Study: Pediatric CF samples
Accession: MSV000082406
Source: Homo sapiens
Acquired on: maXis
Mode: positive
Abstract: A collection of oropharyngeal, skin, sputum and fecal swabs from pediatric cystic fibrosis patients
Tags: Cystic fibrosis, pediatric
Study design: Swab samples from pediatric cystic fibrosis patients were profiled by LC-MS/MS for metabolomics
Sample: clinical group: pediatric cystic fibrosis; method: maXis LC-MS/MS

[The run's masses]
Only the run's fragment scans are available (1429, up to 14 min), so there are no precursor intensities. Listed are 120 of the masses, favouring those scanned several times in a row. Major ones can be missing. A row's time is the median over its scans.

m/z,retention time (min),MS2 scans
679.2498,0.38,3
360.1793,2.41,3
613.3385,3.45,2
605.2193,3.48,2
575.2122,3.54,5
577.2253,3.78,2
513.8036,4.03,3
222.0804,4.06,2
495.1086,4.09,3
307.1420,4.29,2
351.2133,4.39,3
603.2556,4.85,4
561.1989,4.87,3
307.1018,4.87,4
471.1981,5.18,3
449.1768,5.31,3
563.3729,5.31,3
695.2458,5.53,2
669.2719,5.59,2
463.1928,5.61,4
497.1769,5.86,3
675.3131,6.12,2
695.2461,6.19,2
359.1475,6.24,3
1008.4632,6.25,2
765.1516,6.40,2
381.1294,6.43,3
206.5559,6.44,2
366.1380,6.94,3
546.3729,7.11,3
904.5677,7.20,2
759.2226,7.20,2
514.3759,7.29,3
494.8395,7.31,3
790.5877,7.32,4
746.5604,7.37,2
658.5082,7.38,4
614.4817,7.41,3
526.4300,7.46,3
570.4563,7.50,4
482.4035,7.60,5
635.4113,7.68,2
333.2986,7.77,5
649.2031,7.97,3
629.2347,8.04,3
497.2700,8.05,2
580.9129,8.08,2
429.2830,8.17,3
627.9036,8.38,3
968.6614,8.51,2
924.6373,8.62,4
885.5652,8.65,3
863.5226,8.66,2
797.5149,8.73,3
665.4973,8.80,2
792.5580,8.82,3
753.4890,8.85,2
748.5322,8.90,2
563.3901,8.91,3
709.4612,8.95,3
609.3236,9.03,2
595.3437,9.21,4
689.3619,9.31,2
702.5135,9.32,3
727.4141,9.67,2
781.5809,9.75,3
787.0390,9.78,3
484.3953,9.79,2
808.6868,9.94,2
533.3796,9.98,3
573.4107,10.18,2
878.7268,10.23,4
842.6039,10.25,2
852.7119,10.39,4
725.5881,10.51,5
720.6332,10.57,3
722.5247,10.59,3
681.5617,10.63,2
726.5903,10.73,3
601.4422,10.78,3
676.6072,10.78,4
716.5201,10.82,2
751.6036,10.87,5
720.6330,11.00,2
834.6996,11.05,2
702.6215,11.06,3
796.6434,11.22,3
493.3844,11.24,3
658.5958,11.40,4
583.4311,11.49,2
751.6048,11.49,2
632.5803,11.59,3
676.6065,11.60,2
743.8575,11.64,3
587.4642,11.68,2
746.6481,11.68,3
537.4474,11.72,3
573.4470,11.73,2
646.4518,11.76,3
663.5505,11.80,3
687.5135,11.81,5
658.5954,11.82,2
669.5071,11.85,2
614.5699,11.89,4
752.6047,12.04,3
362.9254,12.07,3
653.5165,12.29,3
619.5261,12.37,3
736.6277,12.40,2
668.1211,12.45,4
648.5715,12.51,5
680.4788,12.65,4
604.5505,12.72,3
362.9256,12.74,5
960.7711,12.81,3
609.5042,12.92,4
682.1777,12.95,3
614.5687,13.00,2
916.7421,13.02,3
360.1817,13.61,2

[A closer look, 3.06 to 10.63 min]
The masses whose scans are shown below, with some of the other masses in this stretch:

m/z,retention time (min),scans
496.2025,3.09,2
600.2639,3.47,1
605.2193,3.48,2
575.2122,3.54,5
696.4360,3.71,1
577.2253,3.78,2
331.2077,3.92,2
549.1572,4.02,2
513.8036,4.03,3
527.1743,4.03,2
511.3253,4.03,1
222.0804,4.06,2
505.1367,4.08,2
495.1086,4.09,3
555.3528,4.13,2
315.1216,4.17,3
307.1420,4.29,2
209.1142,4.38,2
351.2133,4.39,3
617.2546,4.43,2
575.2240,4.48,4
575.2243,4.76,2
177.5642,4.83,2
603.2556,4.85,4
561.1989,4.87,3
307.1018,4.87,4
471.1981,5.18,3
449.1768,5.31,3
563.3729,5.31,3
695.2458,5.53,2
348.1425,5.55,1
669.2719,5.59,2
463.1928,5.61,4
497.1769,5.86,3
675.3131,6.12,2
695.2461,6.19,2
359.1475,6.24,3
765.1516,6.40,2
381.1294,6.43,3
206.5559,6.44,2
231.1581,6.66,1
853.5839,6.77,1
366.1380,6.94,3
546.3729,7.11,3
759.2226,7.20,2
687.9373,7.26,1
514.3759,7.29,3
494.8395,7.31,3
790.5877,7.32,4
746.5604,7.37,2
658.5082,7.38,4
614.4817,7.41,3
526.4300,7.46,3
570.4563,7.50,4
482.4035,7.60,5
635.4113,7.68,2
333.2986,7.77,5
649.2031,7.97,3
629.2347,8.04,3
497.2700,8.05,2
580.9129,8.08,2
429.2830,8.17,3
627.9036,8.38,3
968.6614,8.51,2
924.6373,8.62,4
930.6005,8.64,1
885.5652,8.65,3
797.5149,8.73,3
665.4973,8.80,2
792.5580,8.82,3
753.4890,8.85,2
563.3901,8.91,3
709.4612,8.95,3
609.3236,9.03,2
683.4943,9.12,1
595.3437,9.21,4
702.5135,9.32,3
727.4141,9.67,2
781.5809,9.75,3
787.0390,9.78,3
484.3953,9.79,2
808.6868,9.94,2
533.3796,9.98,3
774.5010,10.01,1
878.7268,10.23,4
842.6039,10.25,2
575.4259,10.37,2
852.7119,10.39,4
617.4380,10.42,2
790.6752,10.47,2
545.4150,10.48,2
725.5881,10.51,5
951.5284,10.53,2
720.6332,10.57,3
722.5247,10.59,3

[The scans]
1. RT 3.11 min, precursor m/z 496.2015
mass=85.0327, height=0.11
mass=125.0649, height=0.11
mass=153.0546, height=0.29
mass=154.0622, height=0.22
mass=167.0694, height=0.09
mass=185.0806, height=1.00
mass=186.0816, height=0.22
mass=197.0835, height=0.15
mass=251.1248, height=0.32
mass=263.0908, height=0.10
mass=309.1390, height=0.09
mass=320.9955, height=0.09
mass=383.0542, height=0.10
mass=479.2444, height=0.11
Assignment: C20H34NO13+; most likely C20H30O13 as [M+NH4]+. No structure assigned.
Assigned peaks:
- 153.0546 = C8H9O3+
- 154.0622 = C8H10O3+•
- 167.0694 = C9H11O3+
- 185.0806 = C9H13O4+
- 197.0835 = C13H11NO+•
- 263.0908 = C14H15O5+

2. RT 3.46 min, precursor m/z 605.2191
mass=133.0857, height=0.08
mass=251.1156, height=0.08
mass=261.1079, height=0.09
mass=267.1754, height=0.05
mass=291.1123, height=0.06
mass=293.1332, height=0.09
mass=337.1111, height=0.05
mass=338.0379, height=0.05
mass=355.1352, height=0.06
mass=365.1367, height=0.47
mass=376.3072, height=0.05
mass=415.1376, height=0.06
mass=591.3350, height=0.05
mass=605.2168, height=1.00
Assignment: The ion is C28H38NaO13+.
Assigned peaks:
- 133.0857 = C6H13O3+
- 261.1079 = C13H18NaO4+
- 355.1352 = C15H24NaO8+
- 365.1367 = C20H22NaO5+
- 415.1376 = C22H23O8+
- 605.2168 = precursor

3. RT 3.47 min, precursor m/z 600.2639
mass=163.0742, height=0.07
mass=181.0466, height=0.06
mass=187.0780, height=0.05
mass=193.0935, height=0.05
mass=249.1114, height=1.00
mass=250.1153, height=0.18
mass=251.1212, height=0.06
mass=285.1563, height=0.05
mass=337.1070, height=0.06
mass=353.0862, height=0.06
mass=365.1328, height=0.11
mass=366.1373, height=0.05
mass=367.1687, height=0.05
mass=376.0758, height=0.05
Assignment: Tentatively Lyoniresinol 9'-glucoside, COc1cc(C2c3c(cc(OC)c(O)c3OC)CC(CO)C2COC2OC(CO)C(O)C(O)C2O)cc(OC)c1O or a related isomer (C28H38O13, [M+NH4]+). Likely class: Lignan glycosides.
Assigned peaks:
- 163.0742 = C10H11O2+
- 249.1114 = C14H17O4+
- 353.0862 = C16H17O9+

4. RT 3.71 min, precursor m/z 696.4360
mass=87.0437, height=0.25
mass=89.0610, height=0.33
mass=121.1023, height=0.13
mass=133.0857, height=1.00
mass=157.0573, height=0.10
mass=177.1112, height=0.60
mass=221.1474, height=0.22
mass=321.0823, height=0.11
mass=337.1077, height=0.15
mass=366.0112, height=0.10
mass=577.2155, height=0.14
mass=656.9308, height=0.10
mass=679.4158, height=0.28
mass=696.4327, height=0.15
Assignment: C30H62O16, seen as [M+NH4]+; assigned to HO-PEG15-OH, OCCOCCOCCOCCOCCOCCOCCOCCOCCOCCOCCOCCOCCOCCOCCO. Likely class: Organooxygen compounds.
Chance of each structure for C30H62O16 [M+NH4]+:
- HO-PEG15-OH, OCCOCCOCCOCCOCCOCCOCCOCCOCCOCCOCCOCCOCCOCCOCCO (92%)
- none of these (8%)
Assigned peaks:
- 87.0437 = C4H7O2+
- 133.0857 = C6H13O3+ from *CCOCCOCCO
- 177.1112 = C8H17O4+ from *CCOCCOCCOCCO
- 321.0823 = C12H17O10+
- 696.4327 = precursor

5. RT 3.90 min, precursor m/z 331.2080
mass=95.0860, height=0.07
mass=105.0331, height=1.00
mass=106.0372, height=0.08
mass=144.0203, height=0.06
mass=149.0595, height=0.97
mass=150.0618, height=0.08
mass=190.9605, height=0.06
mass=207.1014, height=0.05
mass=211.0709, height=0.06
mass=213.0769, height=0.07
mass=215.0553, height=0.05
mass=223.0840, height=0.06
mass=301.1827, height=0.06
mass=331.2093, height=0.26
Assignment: By mass alone: 95.0860 C7H11+.

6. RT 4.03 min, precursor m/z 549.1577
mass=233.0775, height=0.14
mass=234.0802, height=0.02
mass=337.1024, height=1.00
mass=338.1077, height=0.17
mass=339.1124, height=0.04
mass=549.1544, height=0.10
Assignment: Tentatively COc1cc(C(=O)OCC2OC(Oc3cc(OC)c(OC)c(OC)c3)C(O)C(O)C2O)cc(OC)c1O or a related isomer (C24H30O13, [M+Na]+). This ion alone may not settle the call.
Assigned peaks:
- 233.0775 = C11H14NaO4+
- 337.1024 = C18H18NaO5+
- 549.1544 = precursor

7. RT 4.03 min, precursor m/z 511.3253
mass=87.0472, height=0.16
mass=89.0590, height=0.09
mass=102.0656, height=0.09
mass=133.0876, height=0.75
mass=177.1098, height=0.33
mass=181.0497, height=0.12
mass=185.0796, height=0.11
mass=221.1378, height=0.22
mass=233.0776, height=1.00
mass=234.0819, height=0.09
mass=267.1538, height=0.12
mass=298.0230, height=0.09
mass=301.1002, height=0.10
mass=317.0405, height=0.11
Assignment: By mass alone: 102.0656 C3H8N3O+, 89.0590 C4H9O2+.

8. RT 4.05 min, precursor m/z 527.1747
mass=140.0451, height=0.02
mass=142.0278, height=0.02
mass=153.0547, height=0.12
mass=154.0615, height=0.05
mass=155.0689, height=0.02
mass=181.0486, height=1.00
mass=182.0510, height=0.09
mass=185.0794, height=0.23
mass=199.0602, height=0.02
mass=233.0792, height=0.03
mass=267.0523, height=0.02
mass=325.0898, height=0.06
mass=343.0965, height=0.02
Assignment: Comes out with scan 6, and the two masses fit one molecule, C24H30O13, as [M+Na]+ there and [M+H]+ here. Tentatively COc1cc(C(=O)OCC2OC(Oc3cc(OC)c(OC)c(OC)c3)C(O)C(O)C2O)cc(OC)c1O or a related isomer (C24H30O13, [M+H]+).
Chance of each structure for C24H30O13 [M+H]+:
- COc1cc(C(=O)OCC2OC(Oc3cc(OC)c(OC)c(OC)c3)C(O)C(O)C2O)cc(OC)c1O (12%)
- COc1cc(OC)c(OC2OC(COC(=O)c3cc(OC)c(O)c(OC)c3)C(O)C(O)C2O)c(OC)c1 (in silico) (4%)
- none of these (84%)
Assigned peaks:
- 153.0547 = C8H9O3+
- 181.0486 = C9H9O4+
- 185.0794 = C9H13O4+
- 325.0898 = C15H17O8+

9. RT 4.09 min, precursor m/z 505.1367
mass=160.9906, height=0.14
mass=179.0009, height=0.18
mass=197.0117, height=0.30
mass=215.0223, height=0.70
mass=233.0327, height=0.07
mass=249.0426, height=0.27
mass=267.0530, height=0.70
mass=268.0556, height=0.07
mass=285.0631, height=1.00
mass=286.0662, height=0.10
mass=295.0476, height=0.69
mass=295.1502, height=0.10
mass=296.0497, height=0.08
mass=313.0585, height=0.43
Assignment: Candidate ion formulas, none certain: C22H25N4O8S+ 0.13.

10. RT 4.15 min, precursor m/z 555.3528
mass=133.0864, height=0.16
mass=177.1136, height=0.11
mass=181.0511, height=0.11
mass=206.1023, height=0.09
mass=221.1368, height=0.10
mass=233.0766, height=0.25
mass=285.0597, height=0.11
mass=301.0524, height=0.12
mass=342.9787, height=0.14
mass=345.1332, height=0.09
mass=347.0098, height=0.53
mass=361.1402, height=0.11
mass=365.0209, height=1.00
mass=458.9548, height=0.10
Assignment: Tentative composition C30H51O9+. A better scan would help confirm this. Some main peaks are unassigned, so the spectrum may be mixed.

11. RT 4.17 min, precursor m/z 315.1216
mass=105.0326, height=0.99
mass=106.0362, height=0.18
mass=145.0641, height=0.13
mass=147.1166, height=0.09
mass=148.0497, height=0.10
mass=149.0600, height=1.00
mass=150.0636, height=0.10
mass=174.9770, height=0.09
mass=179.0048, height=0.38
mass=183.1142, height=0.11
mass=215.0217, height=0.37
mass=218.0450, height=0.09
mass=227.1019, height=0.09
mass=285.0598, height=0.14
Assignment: Tentatively Diethylene glycol dibenzoate, O=C(OCCOCCOC(=O)c1ccccc1)c1ccccc1 (C18H18O5, [M+H]+).
Chance of each structure for C18H18O5 [M+H]+:
- Diethylene glycol dibenzoate, O=C(OCCOCCOC(=O)c1ccccc1)c1ccccc1 (63%)
- phenyl-[3-(3,4,5-trimethoxyphenyl)oxiran-2-yl]methanone, COc1cc(C2OC2C(=O)c2ccccc2)cc(OC)c1OC (4%)
- none of these (33%)
Assigned peaks:
- 105.0326 = C7H5O+
- 145.0641 = C10H9O+
- 147.1166 = C11H15+
- 149.0600 = C9H9O2+

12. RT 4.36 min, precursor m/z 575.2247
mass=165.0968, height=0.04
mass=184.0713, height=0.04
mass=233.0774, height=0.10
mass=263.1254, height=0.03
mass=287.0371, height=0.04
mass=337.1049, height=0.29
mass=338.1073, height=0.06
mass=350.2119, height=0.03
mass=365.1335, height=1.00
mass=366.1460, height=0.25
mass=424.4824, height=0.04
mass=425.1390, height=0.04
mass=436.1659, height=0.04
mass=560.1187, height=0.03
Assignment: Tentative composition C31H36NaO9+. A better scan would help confirm this.
Assigned peaks:
- 233.0774 = C11H14NaO4+
- 365.1335 = C20H22NaO5+
- 366.1460 = C22H22O5+•

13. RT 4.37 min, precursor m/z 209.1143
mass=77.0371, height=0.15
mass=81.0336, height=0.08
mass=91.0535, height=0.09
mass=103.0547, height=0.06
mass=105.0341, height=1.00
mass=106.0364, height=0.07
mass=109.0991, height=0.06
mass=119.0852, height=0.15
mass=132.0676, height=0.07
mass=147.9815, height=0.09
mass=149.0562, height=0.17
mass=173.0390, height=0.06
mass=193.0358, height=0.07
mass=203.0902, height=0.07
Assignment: Tentative composition C10H18NaO3+. A better scan would help confirm this.

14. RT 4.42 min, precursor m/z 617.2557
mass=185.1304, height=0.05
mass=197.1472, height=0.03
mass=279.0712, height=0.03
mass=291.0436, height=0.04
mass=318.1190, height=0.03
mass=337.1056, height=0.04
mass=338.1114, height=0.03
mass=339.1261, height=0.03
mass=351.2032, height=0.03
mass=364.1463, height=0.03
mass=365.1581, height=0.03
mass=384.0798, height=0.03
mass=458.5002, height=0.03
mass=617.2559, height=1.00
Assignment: Tentative composition C30H42NaO12+. A better scan would help confirm this.

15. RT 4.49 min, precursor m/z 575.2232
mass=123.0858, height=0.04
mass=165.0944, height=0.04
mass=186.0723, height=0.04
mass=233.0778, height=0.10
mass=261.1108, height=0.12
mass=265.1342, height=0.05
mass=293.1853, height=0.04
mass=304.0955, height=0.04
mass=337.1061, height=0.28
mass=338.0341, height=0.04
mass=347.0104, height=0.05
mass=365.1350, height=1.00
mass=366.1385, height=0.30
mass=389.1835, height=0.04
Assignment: C31H36NaO9+; most likely C31H36O9 as [M+Na]+. No structure assigned. A better scan would help confirm this.
Assigned peaks:
- 233.0778 = C11H14NaO4+
- 261.1108 = C15H17O4+
- 293.1853 = C19H26NaO+
- 337.1061 = C20H17O5+
- 365.1350 = C20H22NaO5+

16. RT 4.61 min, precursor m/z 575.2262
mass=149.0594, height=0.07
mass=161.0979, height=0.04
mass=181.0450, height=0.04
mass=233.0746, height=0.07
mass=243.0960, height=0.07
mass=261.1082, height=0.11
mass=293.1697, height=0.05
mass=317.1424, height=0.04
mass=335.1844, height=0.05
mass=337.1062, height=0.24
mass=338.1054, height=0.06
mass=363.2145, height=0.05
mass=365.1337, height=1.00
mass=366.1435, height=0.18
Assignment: Tentative composition C31H36NaO9+. A better scan would help confirm this.
Assigned peaks:
- 149.0594 = C9H9O2+
- 261.1082 = C13H18NaO4+
- 335.1844 = C19H27O5+
- 337.1062 = C20H17O5+
- 365.1337 = C20H22NaO5+

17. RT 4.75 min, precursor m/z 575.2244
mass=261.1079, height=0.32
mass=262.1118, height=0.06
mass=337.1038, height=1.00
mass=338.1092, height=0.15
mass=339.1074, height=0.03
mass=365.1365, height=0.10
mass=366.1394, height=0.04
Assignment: Tentative composition C31H36NaO9+.
Assigned peaks:
- 261.1079 = C13H18NaO4+
- 337.1038 = C18H18NaO5+

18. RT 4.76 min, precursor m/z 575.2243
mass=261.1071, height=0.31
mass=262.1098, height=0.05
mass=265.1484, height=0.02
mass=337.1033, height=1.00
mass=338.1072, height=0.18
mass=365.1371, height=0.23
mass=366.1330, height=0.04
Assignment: Tentative composition C31H36NaO9+.
Assigned peaks:
- 337.1033 = C18H18NaO5+
- 365.1371 = C22H21O5+

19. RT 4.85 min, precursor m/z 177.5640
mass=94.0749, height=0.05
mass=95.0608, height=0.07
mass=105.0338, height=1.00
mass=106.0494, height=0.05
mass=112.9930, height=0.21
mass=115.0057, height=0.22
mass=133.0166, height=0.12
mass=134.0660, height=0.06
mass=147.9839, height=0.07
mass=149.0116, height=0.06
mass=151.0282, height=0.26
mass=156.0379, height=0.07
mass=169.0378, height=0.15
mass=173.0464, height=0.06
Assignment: No confident match or formula.

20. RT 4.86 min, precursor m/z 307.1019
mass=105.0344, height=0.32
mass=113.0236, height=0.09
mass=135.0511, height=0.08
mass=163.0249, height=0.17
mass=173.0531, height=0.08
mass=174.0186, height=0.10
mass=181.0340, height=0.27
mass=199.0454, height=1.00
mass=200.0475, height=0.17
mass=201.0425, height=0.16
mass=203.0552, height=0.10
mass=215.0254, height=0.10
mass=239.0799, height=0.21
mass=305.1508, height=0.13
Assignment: By mass alone: 113.0236 C5H5O3+.

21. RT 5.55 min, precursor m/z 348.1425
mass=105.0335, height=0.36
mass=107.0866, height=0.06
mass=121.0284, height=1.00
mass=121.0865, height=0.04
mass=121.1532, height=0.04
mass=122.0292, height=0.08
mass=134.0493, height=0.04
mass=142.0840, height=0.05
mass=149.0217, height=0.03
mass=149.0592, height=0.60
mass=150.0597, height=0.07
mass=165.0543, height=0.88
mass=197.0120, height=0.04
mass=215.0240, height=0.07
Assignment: C18H22NO6+; most likely C18H18O6 as [M+NH4]+. No structure assigned. Likely class: Benzene and substituted derivatives.
Chance of each structure for C18H18O6 [M+NH4]+:
- O=C(OCCOCCOC(=O)c1ccc(O)cc1)c1ccccc1 (in silico) (12%)
- O=C(OCCOCCOC(=O)c1ccccc1O)c1ccccc1 (in silico) (4%)
- O=C(OCCOCCOC(=O)c1cccc(O)c1)c1ccccc1 (in silico) (4%)
- none of these (80%)
Assigned peaks:
- 105.0335 = C7H5O+
- 121.0284 = C7H5O2+
- 121.0865 = C5H13O3+
- 149.0592 = C9H9O2+
- 165.0543 = C9H9O3+

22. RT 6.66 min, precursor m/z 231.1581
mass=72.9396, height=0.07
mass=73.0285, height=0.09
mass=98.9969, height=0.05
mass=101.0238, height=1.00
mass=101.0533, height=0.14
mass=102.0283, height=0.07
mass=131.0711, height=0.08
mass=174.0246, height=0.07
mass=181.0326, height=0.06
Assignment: C12H23O4+; most likely C12H22O4 as [M+H]+. No structure assigned.
Chance of each structure for C12H22O4 [M+H]+:
- Dibutyl succinate, CCCCOC(=O)CCC(=O)OCCCC (42%)
- 4-(6-methylheptoxy)-4-oxobutanoic acid, CC(C)CCCCCOC(=O)CCC(=O)O (4%)
- CCC(C)CCCCOC(=O)CCC(=O)O (in silico) (3%)
- none of these (51%)
Assigned peaks:
- 73.0285 = C3H5O2+
- 101.0238 = C4H5O3+

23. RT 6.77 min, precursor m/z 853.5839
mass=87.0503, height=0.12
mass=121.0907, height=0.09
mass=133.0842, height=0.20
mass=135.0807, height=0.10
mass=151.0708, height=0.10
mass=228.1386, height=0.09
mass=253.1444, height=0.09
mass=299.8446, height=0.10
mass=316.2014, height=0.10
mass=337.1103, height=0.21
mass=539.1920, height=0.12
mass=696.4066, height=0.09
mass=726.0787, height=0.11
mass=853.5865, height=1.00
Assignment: Tentative composition C42H86NaO15+. This ion alone may not settle the call.

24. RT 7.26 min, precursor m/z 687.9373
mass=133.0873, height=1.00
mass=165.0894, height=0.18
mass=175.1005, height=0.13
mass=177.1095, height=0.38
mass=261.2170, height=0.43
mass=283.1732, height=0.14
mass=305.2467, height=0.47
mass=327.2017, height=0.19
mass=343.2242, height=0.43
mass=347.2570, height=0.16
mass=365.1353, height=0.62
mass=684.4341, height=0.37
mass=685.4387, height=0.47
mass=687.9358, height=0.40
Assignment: Unassigned.

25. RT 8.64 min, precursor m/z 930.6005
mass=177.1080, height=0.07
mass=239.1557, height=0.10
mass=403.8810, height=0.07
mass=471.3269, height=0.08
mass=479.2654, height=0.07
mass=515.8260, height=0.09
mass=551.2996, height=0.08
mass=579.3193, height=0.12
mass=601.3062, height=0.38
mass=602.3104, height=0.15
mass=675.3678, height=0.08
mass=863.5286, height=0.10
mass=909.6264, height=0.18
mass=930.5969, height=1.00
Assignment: Unknown.

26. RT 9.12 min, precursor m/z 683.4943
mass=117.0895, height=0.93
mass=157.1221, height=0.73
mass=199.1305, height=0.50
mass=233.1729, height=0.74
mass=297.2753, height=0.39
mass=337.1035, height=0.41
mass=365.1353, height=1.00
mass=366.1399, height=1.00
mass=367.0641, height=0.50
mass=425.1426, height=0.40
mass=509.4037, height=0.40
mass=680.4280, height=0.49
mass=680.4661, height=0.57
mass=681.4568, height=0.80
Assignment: By mass alone: 157.1221 C9H17O2+.

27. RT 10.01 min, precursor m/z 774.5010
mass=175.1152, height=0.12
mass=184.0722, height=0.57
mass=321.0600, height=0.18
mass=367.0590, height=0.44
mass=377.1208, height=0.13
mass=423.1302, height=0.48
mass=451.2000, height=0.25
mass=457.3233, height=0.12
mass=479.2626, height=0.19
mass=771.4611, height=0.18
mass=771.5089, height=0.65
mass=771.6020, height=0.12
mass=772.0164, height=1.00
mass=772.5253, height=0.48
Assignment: Lipid: PC 36:8 (C44H72NO8P, [M+H]+).
Assigned peaks:
- 184.0722 = C5H15NO4P+

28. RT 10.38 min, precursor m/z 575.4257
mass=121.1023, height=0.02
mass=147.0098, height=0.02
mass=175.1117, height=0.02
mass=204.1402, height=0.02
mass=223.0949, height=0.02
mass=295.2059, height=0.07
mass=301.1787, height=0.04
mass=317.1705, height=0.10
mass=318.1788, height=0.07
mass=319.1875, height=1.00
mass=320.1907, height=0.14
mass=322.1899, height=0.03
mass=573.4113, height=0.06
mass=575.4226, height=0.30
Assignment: C33H60NaO6+; most likely C33H60O6 as [M+Na]+. No structure assigned.
Assigned peaks:
- 295.2059 = C21H27O+
- 317.1705 = C17H26NaO4+
- 319.1875 = C17H28NaO4+
- 575.4226 = precursor

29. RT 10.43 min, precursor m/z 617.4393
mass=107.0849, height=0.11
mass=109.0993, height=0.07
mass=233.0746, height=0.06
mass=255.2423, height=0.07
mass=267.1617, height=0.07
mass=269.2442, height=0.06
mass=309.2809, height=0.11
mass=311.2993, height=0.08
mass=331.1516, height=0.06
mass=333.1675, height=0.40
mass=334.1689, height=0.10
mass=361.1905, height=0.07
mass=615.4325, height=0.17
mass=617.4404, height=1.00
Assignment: Tentative composition C35H62NaO7+. This ion alone may not settle the call.

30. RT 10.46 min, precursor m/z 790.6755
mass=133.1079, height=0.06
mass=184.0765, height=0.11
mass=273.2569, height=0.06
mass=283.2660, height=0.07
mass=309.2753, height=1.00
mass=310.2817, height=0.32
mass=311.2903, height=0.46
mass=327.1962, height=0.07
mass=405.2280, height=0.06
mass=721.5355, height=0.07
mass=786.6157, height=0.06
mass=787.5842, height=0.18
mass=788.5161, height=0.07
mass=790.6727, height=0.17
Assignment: Tentative composition C45H92NO9+. A better scan would help confirm this. Some main peaks are unassigned, so the spectrum may be mixed.

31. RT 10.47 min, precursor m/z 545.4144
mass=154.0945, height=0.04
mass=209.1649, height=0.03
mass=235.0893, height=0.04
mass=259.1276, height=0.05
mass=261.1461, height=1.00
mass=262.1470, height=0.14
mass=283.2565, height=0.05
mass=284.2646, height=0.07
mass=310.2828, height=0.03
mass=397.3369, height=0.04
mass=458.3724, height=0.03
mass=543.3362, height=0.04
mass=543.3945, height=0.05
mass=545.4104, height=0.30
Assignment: C32H58NaO5+; most likely C32H58O5 as [M+Na]+. No structure assigned. A better scan would help confirm this.
Assigned peaks:
- 261.1461 = C14H22NaO3+
- 545.4104 = precursor

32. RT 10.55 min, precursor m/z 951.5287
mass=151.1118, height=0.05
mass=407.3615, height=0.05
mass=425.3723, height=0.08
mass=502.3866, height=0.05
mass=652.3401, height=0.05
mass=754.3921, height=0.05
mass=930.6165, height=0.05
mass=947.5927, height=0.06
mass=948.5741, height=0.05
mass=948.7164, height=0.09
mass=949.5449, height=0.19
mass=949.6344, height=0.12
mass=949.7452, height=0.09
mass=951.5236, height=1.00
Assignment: By mass alone: 151.1118 C10H15O+.

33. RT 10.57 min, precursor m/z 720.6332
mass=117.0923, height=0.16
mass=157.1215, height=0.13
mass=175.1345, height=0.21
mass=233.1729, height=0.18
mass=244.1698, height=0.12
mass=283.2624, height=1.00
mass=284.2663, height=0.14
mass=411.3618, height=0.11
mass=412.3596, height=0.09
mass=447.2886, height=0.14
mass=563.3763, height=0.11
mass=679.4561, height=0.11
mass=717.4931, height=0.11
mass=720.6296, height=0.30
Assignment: Candidate ion formulas, none certain: C41H86NO8+ 0.20.

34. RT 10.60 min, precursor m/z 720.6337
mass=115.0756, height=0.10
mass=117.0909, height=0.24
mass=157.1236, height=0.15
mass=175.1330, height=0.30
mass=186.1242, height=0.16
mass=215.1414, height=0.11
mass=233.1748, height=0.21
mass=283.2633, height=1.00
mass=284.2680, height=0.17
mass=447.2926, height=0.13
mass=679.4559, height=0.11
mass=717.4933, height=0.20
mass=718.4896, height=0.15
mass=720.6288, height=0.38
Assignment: Tentatively CCCCCCCCCCCCCCCC(=O)OCCOCCOCCOCCOCCOCCOCCCCCCCCCCCCC or a related isomer (C41H82O8, [M+NH4]+). A better scan would help confirm this.
Assigned peaks:
- 115.0756 = C6H11O2+
- 117.0909 = C6H13O2+
- 175.1330 = C9H19O3+
- 215.1414 = C15H19O+
- 233.1748 = C12H25O4+
- 283.2633 = C18H35O2+
- 720.6288 = precursor

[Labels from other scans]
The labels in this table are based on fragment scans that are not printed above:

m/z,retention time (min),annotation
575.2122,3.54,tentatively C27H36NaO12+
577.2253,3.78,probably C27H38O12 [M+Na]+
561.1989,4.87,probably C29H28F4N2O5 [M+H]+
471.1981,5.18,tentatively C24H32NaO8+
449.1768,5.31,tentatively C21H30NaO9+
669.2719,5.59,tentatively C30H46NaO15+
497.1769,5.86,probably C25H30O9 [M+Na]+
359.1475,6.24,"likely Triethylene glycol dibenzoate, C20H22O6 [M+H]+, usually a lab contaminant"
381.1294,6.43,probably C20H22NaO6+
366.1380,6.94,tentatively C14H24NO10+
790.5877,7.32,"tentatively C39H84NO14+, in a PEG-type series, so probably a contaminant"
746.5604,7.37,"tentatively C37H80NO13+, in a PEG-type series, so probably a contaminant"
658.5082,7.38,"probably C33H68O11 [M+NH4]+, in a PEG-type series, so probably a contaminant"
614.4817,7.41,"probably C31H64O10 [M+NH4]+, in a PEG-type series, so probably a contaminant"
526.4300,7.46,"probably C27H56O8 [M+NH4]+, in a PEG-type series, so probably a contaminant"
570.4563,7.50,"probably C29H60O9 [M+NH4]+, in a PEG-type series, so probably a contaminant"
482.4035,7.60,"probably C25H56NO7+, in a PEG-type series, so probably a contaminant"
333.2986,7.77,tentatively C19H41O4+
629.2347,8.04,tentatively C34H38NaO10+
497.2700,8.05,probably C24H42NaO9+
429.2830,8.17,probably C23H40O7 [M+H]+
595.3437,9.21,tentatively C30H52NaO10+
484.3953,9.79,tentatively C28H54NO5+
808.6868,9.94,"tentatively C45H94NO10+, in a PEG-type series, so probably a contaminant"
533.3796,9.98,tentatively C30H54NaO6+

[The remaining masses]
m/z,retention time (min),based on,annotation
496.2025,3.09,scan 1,probably C20H30O13 [M+NH4]+
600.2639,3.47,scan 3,"tentatively Lyoniresinol 9'-glucoside or an isomer, C28H38O13 [M+NH4]+"
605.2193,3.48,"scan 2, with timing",probably [M+Na]+ of the molecule that gives 600.2639 (tentatively Lyoniresinol 9'-glucoside or an isomer)
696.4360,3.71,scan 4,"HO-PEG15-OH, C30H62O16 [M+NH4]+, usually a lab contaminant"
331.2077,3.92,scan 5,not assigned
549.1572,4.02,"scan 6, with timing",probably [M+Na]+ of the molecule that gives 527.1743 (C24H30O13)
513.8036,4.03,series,"probably a PEG-type polymer or detergent, in a series 44.026 Da apart in neutral mass"
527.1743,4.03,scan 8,"tentatively COc1cc(C(=O)OCC2OC(Oc3cc(OC)c(OC)c(OC)c3)C(O)C(O)C2O)cc(OC)c1O or an isomer, C24H30O13 [M+H]+"
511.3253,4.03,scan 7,not assigned
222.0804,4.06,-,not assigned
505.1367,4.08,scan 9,not assigned
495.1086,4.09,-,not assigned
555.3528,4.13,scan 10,tentatively C30H51O9+ (the spectrum may be mixed)
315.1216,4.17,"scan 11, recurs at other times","tentatively Diethylene glycol dibenzoate, C18H18O5 [M+H]+, usually a lab contaminant (perhaps background, or a peak's tail)"
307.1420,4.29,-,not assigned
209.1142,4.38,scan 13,tentatively C10H18NaO3+
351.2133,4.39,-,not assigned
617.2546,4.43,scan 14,tentatively C30H42NaO12+
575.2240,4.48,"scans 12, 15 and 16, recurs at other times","probably C31H36O9 [M+Na]+ (perhaps background, or a peak's tail)"
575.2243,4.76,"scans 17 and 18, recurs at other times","tentatively C31H36NaO9+ (perhaps background, or a peak's tail)"
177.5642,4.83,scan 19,not assigned
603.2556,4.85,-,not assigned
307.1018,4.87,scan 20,not assigned
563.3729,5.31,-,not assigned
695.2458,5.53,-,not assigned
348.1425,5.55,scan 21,probably C18H18O6 [M+NH4]+
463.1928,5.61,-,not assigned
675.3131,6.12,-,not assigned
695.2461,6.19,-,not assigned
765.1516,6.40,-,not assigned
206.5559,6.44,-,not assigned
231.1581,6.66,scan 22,probably C12H22O4 [M+H]+
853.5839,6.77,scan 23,tentatively C42H86NaO15+
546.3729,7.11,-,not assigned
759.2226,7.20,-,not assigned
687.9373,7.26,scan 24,not assigned
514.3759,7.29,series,"probably a PEG-type polymer or detergent, in a series 44.026 Da apart in neutral mass"
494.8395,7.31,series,"probably a PEG-type polymer or detergent, in a series 44.026 Da apart in neutral mass"
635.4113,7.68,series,"probably a PEG-type polymer or detergent, in a series 44.026 Da apart in neutral mass"
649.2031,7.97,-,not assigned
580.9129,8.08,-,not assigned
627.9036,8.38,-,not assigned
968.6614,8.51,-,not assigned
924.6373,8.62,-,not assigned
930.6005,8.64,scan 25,not assigned
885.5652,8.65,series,"probably a PEG-type polymer or detergent, in a series 44.026 Da apart in neutral mass"
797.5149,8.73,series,"probably a PEG-type polymer or detergent, in a series 44.026 Da apart in neutral mass"
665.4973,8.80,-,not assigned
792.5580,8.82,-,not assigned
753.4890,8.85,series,"probably a PEG-type polymer or detergent, in a series 44.026 Da apart in neutral mass"
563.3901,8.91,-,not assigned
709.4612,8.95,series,"probably a PEG-type polymer or detergent, in a series 44.026 Da apart in neutral mass"
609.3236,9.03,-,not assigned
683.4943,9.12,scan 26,not assigned
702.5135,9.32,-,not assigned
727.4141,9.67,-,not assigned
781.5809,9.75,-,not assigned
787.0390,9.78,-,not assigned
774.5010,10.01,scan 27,"PC 36:8, C44H72NO8P [M+H]+"
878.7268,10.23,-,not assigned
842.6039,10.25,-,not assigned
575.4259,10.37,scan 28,probably C33H60O6 [M+Na]+
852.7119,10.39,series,"probably a PEG-type polymer or detergent, in a series 44.026 Da apart in neutral mass"
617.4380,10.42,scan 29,tentatively C35H62NaO7+
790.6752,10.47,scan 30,tentatively C45H92NO9+ (the spectrum may be mixed)
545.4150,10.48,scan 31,probably C32H58O5 [M+Na]+
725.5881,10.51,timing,"probably [M+Na]+ of the molecule that gives 720.6332 (C41H82O8), usually a lab contaminant"
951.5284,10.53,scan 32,not assigned
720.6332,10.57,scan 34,"tentatively CCCCCCCCCCCCCCCC(=O)OCCOCCOCCOCCOCCOCCOCCCCCCCCCCCCC or an isomer, C41H82O8 [M+NH4]+, usually a lab contaminant"
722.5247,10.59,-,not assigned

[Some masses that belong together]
- At 3.47 min, 2 masses probably come from one molecule, tentatively Lyoniresinol 9'-glucoside or an isomer (C28H38O13): 600.2639 [M+NH4]+ and 605.2193 [M+Na]+.
- At 4.03 min, 2 masses probably come from one molecule, tentatively COc1cc(C(=O)OCC2OC(Oc3cc(OC)c(OC)c(OC)c3)C(O)C(O)C2O)cc(OC)c1O or an isomer (C24H30O13): 527.1743 [M+H]+ and 549.1572 [M+Na]+.
- At 10.57 min, 2 masses probably come from one molecule, tentatively CCCCCCCCCCCCCCCC(=O)OCCOCCOCCOCCOCCOCCOCCCCCCCCCCCCC or an isomer (C41H82O8), usually a lab contaminant: 720.6332 [M+NH4]+ and 725.5881 [M+Na]+.